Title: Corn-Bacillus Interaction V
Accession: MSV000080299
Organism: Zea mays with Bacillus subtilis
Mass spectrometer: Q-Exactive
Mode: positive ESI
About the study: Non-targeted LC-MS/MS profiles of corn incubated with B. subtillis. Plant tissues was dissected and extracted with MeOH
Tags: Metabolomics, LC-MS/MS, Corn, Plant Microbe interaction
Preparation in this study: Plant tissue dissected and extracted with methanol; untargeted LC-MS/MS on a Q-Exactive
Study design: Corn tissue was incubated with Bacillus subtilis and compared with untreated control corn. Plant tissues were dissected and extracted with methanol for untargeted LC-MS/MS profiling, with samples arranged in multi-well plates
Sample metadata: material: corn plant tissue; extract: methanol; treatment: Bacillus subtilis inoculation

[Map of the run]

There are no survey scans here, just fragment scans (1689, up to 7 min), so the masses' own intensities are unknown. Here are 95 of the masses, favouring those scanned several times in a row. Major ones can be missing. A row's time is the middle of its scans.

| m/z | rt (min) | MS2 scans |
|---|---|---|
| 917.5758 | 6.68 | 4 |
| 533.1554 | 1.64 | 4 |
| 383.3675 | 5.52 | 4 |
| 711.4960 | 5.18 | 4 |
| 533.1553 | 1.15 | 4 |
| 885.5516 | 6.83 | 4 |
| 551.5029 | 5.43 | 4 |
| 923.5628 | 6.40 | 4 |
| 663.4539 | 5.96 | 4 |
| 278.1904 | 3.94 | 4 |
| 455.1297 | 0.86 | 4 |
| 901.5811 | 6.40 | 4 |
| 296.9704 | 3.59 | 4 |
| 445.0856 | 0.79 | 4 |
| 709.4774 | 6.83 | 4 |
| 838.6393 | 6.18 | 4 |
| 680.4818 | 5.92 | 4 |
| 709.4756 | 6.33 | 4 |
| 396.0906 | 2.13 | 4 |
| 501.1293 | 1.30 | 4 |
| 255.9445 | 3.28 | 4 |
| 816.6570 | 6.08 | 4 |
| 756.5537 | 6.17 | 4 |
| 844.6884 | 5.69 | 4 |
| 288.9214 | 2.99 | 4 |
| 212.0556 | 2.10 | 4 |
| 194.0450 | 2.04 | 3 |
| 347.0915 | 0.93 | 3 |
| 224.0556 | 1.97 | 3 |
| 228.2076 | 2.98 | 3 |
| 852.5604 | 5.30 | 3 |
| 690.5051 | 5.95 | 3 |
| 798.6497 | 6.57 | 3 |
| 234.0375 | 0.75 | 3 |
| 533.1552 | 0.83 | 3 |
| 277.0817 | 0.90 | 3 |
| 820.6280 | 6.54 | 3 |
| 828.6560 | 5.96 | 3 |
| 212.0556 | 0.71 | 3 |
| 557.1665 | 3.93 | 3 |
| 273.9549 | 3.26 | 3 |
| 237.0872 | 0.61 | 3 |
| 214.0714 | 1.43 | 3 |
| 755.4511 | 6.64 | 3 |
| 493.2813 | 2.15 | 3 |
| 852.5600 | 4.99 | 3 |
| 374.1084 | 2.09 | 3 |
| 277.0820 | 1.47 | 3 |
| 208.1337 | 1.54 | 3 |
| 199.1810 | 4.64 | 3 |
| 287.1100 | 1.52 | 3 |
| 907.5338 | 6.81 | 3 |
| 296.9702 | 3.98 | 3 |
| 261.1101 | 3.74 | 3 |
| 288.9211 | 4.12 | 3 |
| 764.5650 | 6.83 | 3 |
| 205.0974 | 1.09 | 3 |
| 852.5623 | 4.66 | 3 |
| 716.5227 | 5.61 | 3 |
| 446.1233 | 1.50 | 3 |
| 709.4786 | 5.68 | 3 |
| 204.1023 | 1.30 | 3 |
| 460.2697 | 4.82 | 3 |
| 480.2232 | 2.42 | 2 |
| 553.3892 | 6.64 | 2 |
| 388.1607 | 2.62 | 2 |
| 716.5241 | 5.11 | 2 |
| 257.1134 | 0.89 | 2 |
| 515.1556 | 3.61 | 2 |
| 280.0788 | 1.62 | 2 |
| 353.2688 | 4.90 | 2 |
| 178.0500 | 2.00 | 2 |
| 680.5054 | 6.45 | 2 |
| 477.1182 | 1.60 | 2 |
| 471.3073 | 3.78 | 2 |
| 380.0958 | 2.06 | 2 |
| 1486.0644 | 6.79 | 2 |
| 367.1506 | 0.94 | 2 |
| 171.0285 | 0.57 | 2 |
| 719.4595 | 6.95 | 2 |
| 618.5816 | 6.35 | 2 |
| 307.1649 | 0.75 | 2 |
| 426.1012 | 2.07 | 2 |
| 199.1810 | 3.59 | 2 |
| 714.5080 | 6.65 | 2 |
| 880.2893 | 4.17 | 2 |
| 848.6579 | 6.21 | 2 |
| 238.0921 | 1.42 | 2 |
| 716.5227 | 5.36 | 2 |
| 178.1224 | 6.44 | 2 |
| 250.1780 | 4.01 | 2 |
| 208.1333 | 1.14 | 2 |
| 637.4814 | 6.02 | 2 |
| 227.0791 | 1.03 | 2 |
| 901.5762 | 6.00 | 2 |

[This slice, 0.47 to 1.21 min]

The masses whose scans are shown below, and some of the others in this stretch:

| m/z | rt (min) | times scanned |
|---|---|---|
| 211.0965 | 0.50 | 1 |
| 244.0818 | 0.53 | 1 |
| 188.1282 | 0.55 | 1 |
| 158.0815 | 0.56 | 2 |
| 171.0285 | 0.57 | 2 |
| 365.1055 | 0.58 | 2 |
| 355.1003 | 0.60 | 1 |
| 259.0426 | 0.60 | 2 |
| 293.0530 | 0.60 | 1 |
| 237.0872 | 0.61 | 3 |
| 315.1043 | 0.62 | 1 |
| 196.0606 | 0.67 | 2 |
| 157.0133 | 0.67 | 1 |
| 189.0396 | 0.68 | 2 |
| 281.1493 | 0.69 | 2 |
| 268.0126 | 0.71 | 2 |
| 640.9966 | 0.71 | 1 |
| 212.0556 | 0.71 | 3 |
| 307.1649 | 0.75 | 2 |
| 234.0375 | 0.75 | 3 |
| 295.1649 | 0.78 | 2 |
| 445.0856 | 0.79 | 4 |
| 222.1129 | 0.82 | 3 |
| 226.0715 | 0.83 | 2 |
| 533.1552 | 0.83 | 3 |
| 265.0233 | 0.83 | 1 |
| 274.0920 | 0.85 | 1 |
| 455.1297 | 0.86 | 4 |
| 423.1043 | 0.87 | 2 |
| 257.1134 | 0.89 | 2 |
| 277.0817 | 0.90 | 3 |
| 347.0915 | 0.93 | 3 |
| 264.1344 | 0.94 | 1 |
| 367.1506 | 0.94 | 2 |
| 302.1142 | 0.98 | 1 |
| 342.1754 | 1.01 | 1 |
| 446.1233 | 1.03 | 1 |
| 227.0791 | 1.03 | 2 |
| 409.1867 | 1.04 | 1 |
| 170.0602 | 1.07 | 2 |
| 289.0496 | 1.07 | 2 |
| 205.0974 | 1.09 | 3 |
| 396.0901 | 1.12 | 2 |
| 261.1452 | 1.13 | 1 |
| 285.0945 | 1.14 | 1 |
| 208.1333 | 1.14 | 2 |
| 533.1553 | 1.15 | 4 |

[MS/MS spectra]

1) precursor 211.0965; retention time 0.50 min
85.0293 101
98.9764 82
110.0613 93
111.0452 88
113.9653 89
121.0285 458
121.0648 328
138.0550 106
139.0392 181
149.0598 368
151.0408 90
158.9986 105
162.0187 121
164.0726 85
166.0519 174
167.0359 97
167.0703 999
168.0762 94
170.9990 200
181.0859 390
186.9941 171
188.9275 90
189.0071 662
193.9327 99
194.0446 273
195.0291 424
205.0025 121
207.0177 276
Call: Composition C11H15O4+; not identified further.
Peak assignments: 181.0859: C10H13O3+ (loss of CH2O); 167.0703: C9H11O3+ (loss of C2H4O); 149.0598: C9H9O2+ (loss of C2H6O2); 139.0392: C7H7O3+ (loss of C4H8O); 121.0648: C8H9O+ (loss of C3H6O3); 121.0285: C7H5O2+ (loss of C4H10O2); 111.0452: C6H7O2+ (loss of C5H8O2); 85.0293: C4H5O2+ (loss of C7H10O2)

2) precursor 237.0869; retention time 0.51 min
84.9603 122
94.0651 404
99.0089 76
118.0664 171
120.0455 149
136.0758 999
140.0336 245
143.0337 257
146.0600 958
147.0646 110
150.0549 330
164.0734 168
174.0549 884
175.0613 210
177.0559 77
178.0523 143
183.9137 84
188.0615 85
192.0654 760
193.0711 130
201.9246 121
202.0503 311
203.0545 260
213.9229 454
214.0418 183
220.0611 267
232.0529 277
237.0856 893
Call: C11H12N2O4, [M+H]+: Formylkynurenine or an isomer (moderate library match). NC(CC(=O)c1ccccc1NC=O)C(=O)O. (Organic oxygen compounds > Organooxygen compounds).
Peak assignments: 237.0856: C11H13N2O4+ precursor; 220.0611: C11H10NO4+ (loss of NH3); 202.0503: C11H8NO3+ (loss of H2O + NH3); 192.0654: C10H10NO3+ (loss of CH3NO); 174.0549: C10H8NO2+ (loss of CH5NO2); 150.0549: C8H8NO2+ (loss of C3H5NO2); 146.0600: C9H8NO+ (loss of C2H5NO3); 136.0758: C8H10NO+ (loss of C3H3NO3); 120.0455: C7H6NO+ (loss of C4H7NO3); 94.0651: C6H8N+ (loss of C5H5NO4)

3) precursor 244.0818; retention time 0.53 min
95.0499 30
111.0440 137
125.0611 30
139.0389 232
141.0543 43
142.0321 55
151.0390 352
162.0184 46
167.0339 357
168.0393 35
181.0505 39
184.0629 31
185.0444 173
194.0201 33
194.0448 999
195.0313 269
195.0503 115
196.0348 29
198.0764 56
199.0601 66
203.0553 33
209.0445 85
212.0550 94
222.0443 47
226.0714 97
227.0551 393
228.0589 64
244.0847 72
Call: Composition C10H14NO6+; not identified further.
Peak assignments: 227.0551: C10H11O6+ (loss of NH3); 226.0714: C10H12NO5+ (loss of H2O); 212.0550: C9H10NO5+ (loss of CH4O); 209.0445: C10H9O5+ (loss of H2O + NH3); 199.0601: C9H11O5+ (loss of CH3NO); 198.0764: C9H12NO4+ (loss of CH2O2); 194.0448: C9H8NO4+; 185.0444: C8H9O5+ (loss of C2H5NO); 167.0339: C8H7O4+ (loss of C2H7NO2); 151.0390: C8H7O3+ (loss of C2H7NO3); 141.0543: C7H9O3+ (loss of C3H5NO3); 139.0389: C7H7O3+ (loss of C3H7NO3); 111.0440: C6H7O2+ (loss of C4H7NO4)

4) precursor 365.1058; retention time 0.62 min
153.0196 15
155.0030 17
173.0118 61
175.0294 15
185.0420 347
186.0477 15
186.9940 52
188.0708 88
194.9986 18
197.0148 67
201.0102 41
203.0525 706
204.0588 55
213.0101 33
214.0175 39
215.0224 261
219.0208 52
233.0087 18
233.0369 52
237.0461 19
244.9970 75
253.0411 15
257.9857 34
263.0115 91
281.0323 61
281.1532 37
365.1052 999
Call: Composition C12H22NaO11+; not identified further.
Peak assignments: 365.1052: C12H22NaO11+ precursor; 203.0525: C6H12NaO6+ (loss of C6H10O5); 185.0420: C6H10NaO5+ (loss of C6H12O6)

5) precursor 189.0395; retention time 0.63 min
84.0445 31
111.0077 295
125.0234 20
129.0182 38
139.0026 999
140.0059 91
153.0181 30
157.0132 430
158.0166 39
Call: C7H9O6+; most likely C7H8O6 as [M+H]+. No structure assigned.
Peak assignments: 157.0132: C6H5O5+ (loss of CH4O); 111.0077: C5H3O3+ (loss of C2H6O3)
Candidates for C7H8O6 [M+H]+, with the chance of each: 0.26 2-(2-methoxy-2-oxoethylidene)butanedioic acid, COC(=O)C=C(CC(=O)O)C(=O)O; 0.13 3-(methoxycarbonyl)pent-2-enedioic acid, COC(=O)C(=CC(=O)O)CC(=O)O; 0.61 other

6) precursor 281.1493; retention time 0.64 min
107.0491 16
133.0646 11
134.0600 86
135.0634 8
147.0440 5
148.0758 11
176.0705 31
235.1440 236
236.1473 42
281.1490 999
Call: Ion formula probably C14H21N2O4+. Likely class: Carboxylic acids and derivatives.
Peak assignments: 281.1490: C14H21N2O4+ precursor; 235.1440: C13H19N2O2+ (loss of CH2O2); 176.0705: C10H10NO2+ (loss of C4H11NO2); 148.0758: C9H10NO+ (loss of C5H11NO3); 134.0600: C8H8NO+ (loss of C6H13NO3); 133.0646: C9H9O+ (loss of C5H12N2O3); 107.0491: C7H7O+ (loss of C7H14N2O3)

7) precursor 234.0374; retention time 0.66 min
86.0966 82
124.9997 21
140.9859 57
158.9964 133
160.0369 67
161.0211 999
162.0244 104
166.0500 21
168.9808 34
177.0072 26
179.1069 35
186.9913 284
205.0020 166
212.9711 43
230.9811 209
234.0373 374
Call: C9H9NNaO5+; most likely C9H9NO5 as [M+Na]+. No structure assigned. Another ion of the same compound would help confirm this.
Peak assignments: 234.0373: C9H9NNaO5+ precursor; 161.0211: C7H6NaO3+ (loss of C2H3NO2); 160.0369: C7H7NNaO2+ (loss of C2H2O3)

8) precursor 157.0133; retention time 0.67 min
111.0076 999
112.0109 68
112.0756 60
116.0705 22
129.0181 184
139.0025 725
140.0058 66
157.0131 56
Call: Composition C6H5O5+; not identified further.
Peak assignments: 157.0131: C6H5O5+ precursor; 129.0181: C5H5O4+ (loss of CO); 111.0076: C5H3O3+ (loss of CH2O2)

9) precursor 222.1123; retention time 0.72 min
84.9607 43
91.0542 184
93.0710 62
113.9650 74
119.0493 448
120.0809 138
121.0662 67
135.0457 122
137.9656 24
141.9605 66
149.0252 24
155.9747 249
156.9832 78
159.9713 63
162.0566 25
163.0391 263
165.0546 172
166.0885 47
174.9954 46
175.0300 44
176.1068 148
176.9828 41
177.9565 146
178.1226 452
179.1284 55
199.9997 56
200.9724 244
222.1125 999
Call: Composition C12H16NO3+; not identified further.
Peak assignments: 222.1125: C12H16NO3+ precursor; 178.1226: C11H16NO+ (loss of CO2); 176.1068: C11H14NO+ (loss of CH2O2); 165.0546: C9H9O3+ (loss of C3H7N); 163.0391: C9H7O3+ (loss of C3H9N); 120.0809: C8H10N+ (loss of C4H6O3); 119.0493: C8H7O+ (loss of C4H9NO2); 93.0710: C7H9+ (loss of C5H7NO3); 91.0542: C7H7+ (loss of C5H9NO3)

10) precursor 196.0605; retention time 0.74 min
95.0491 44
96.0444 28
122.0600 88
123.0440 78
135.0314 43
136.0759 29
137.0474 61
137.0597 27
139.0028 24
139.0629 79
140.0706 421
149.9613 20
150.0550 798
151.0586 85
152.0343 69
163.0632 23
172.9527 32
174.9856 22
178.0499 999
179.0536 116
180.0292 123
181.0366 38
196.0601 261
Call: C9H10NO4+; most likely C9H9NO4 as [M+H]+. No structure assigned.
Peak assignments: 196.0601: C9H10NO4+ precursor; 180.0292: C8H6NO4+ (loss of CH4); 178.0499: C9H8NO3+ (loss of H2O); 152.0343: C7H6NO3+ (loss of C2H4O); 150.0550: C8H8NO2+ (loss of CH2O2); 140.0706: C7H10NO2+ (loss of C2O2); 123.0440: C7H7O2+ (loss of C2H3NO2); 122.0600: C7H8NO+ (loss of C2H2O3); 95.0491: C6H7O+ (loss of C3H3NO3)
Candidates for C9H9NO4 [M+H]+, with the chance of each: 0.25 2-Hydroxy-7-methoxy-2H-1,4-benzoxazin-3(4H)-one, COc1ccc2c(c1)OC(O)C(=O)N2; 0.75 other

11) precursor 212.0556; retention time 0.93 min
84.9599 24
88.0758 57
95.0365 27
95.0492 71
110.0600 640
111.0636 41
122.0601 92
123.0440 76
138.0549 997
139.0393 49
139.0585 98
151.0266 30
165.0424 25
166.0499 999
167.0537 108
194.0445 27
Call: This mass peaks at the same time as that of scan 7, and together they fit one molecule, C9H9NO5, as [M+Na]+ there and [M+H]+ here. [M+H]+ of C9H9NO5, probably DIMBOA, COc1ccc2c(c1)OC(O)C(=O)N2O. Likely class: Benzoxazines.
Peak assignments: 166.0499: C8H8NO3+ (loss of CH2O2); 139.0393: C7H7O3+ (loss of C2H3NO2); 138.0549: C7H8NO2+ (loss of C2H2O3); 123.0440: C7H7O2+ (loss of C2H3NO3); 122.0601: C7H8NO+ (loss of C2H2O4); 110.0600: C6H8NO+ (loss of C3H2O4); 95.0492: C6H7O+ (loss of C3H3NO4)
Candidates for C9H9NO5 [M+H]+, with the chance of each: 0.78 DIMBOA, COc1ccc2c(c1)OC(O)C(=O)N2O; 0.22 other

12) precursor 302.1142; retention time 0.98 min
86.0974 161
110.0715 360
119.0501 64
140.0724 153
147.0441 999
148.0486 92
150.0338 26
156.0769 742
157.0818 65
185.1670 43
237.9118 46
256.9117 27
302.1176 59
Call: C15H16N3O4+; most likely C15H15N3O4 as [M+H]+. No structure assigned. Likely class: Carboxylic acids and derivatives.
Peak assignments: 156.0769: C6H10N3O2+ (loss of C9H6O2); 147.0441: C9H7O2+ (loss of C6H9N3O2); 119.0501: C8H7O+ (loss of C7H9N3O3); 110.0715: C5H8N3+ (loss of C10H8O4)
Candidates for C15H15N3O4 [M+H]+, with the chance of each: 0.13 O=C(C=Cc1ccc(O)cc1)NC(Cc1cnc[nH]1)C(=O)O (in silico); 0.87 other

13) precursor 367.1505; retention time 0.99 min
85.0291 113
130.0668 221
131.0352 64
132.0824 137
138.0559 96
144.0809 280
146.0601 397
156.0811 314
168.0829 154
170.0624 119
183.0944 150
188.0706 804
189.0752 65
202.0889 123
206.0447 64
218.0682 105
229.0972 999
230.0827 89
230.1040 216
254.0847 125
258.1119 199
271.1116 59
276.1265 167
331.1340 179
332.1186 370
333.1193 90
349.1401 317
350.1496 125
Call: Tentative: 1-beta-D-Glucopyranosyl-L-tryptophan (C17H22N2O7, [M+H]+), NC(Cc1cn(C2OC(CO)C(O)C(O)C2O)c2ccccc12)C(=O)O, or a close isomer. (Nucleoside and nucleotide analogues).
Peak assignments: 258.1119: C15H16NO3+ (loss of C2H7NO4); 230.0827: C13H12NO3+ (loss of C4H11NO4); 229.0972: C13H13N2O2+ (loss of C4H10O5); 218.0682: C11H10N2O3+•; 188.0706: C11H10NO2+ (loss of C6H13NO5); 156.0811: C11H10N+; 146.0601: C9H8NO+; 144.0809: C10H10N+; 85.0291: C4H5O2+

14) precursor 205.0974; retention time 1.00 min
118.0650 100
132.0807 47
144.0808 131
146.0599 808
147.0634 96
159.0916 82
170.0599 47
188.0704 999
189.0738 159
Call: Level 2: Tryptophan | C11H12N2O2 | [M+H]+ | NC(Cc1c[nH]c2ccccc12)C(=O)O Alternative with the same formula: O=C(O)CNCc1c[nH]c2ccccc12. Compound class: Indoles and derivatives.
Peak assignments: 188.0704: C11H10NO2+ (loss of NH3); 170.0599: C11H8NO+ (loss of H2O + NH3); 159.0916: C10H11N2+ (loss of CH2O2); 146.0599: C9H8NO+ (loss of C2H5NO); 144.0808: C10H10N+ (loss of CH3NO2); 132.0807: C9H10N+ (loss of C2H3NO2); 118.0650: C8H8N+ (loss of C3H5NO2)

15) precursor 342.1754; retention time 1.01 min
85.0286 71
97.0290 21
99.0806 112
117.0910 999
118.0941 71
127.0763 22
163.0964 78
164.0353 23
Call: C13H28NO9+; most likely C13H24O9 as [M+NH4]+. No structure assigned. Likely class: Fatty Acyls.
Peak assignments: 163.0964: C7H15O4+ (loss of C6H13NO5); 117.0910: C6H13O2+; 99.0806: C6H11O+; 85.0286: C4H5O2+

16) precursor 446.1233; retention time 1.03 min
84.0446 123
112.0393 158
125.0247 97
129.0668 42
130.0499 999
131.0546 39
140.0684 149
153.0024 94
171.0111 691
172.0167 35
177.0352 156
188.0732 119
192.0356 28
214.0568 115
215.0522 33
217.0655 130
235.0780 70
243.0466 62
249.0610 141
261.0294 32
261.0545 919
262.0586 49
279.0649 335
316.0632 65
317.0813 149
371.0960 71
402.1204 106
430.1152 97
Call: C17H24N3O9S+; most likely C17H23N3O9S as [M+H]+. No structure assigned. Likely class: Carboxylic acids and derivatives.
Peak assignments: 317.0813: C12H17N2O6S+ (loss of C5H7NO3); 316.0632: C16H14NO4S+; 279.0649: C9H15N2O6S+ (loss of C8H9NO3); 261.0545: C9H13N2O5S+ (loss of C8H11NO4); 249.0610: C9H13O8+ (loss of C8H11N3OS); 235.0780: C13H15O2S+; 214.0568: C5H12NO8+; 188.0732: C8H14NO2S+; 177.0352: C8H7N3S+•; 171.0111: C7H7O3S+; 130.0499: C5H8NO3+; 129.0668: C5H9N2O2+; 112.0393: C5H6NO2+; 84.0446: C4H6NO+

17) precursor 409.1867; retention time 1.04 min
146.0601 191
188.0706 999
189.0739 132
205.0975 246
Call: Elutes with scan 14, and together they fit one molecule, C11H12N2O2, as [M+H]+ there and [2M+H]+ here. The ion is then C22H25N4O4+.
Peak assignments: 205.0975: C11H13N2O2+; 188.0706: C11H10NO2+; 146.0601: C9H8NO+

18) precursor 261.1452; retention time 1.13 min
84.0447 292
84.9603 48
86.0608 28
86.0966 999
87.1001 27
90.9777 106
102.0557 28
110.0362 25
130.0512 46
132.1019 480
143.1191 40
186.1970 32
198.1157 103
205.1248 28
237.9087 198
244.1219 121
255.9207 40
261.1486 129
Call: C11H21N2O5+; most likely C11H20N2O5 as [M+H]+. No structure assigned.
Peak assignments: 132.1019: C6H14NO2+ (loss of C5H7NO3); 86.0966: C5H12N+ (loss of C6H9NO5); 84.0447: C4H6NO+ (loss of C7H15NO4)
Candidates for C11H20N2O5 [M+H]+, with the chance of each: 0.15 gamma-Glutamylleucine, CC(C)CC(NC(=O)CCC(N)C(=O)O)C(=O)O; 0.08 gamma-Glu-Ile, CCC(C)C(NC(=O)CCC(N)C(=O)O)C(=O)O; 0.77 other

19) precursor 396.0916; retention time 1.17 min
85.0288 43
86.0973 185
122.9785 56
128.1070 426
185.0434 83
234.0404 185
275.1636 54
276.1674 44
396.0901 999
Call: Tentatively DIMBOA + O-Hex, COc1ccc2c(c1)OC(OC1OC(CO)C(O)C(O)C1O)C(=O)N2O or a related isomer (C15H19NO10, [M+Na]+). This scan alone may not settle the call.
Peak assignments: 396.0901: C15H19NNaO10+ precursor; 234.0404: C11H8NO5+; 128.1070: C7H14NO+; 86.0973: C5H12N+; 85.0288: C4H5O2+

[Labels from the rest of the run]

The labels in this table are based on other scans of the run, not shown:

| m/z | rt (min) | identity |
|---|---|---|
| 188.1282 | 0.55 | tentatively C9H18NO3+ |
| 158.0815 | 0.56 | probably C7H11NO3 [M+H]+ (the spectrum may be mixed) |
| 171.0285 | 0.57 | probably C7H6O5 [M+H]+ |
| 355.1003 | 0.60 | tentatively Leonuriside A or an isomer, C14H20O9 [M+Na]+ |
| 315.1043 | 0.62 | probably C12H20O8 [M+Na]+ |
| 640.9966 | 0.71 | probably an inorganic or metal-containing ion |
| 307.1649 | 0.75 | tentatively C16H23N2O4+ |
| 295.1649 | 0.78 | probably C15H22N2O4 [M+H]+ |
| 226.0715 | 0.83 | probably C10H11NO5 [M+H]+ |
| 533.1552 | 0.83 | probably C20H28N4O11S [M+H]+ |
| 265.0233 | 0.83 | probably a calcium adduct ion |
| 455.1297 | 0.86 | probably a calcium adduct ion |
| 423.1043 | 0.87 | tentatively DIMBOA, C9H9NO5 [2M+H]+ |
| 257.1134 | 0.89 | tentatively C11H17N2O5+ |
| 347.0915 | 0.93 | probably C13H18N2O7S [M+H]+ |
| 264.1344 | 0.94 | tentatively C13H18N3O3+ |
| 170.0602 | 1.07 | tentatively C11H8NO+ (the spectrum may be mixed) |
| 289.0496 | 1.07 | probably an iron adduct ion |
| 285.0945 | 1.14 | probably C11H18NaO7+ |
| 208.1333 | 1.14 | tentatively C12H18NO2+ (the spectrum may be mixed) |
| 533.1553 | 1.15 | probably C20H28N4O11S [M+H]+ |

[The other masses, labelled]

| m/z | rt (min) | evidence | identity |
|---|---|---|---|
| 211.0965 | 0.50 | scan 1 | C11H15O4+ |
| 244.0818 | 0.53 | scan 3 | C10H14NO6+ |
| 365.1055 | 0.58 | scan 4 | C12H22NaO11+ |
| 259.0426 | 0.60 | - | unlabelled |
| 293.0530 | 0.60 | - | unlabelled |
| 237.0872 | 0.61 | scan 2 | tentatively Formylkynurenine or an isomer, C11H12N2O4 [M+H]+ |
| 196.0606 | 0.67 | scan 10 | probably C9H9NO4 [M+H]+ |
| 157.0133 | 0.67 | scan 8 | C6H5O5+ |
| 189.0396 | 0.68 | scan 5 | probably C7H8O6 [M+H]+ |
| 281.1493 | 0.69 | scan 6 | tentatively C14H21N2O4+ |
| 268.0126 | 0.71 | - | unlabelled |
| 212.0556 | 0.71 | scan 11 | likely DIMBOA, C9H9NO5 [M+H]+ |
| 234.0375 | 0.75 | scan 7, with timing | probably [M+Na]+ of the molecule that gives 212.0556 (likely DIMBOA) |
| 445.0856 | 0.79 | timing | probably [2M+Na]+ of the molecule that gives 212.0556 (likely DIMBOA) |
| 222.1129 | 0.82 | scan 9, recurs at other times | C12H16NO3+ (perhaps background, or a peak's tail) |
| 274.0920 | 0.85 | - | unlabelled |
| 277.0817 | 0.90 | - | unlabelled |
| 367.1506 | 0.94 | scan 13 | tentatively 1-beta-D-Glucopyranosyl-L-tryptophan or an isomer, C17H22N2O7 [M+H]+ |
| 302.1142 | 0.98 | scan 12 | probably C15H15N3O4 [M+H]+ |
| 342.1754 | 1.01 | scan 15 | probably C13H24O9 [M+NH4]+ |
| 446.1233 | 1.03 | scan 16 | probably C17H23N3O9S [M+H]+ |
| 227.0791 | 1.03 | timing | probably [M+Na]+ of the molecule that gives 205.0974 (putatively Tryptophan or an isomer) |
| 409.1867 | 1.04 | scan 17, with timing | probably [2M+H]+ of the molecule that gives 205.0974 (putatively Tryptophan or an isomer) |
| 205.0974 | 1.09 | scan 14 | putatively Tryptophan or an isomer, C11H12N2O2 [M+H]+ |
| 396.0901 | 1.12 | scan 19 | tentatively DIMBOA + O-Hex or an isomer, C15H19NO10 [M+Na]+ |
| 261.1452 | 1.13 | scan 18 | probably C11H20N2O5 [M+H]+ |

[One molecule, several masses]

- At 0.71 min, 3 masses probably come from one molecule, likely DIMBOA (C9H9NO5): 212.0556 [M+H]+, 234.0375 [M+Na]+ and 445.0856 [2M+Na]+.
- At 1.09 min, 3 masses probably come from one molecule, putatively Tryptophan or an isomer (C11H12N2O2): 205.0974 [M+H]+, 227.0791 [M+Na]+ and 409.1867 [2M+H]+.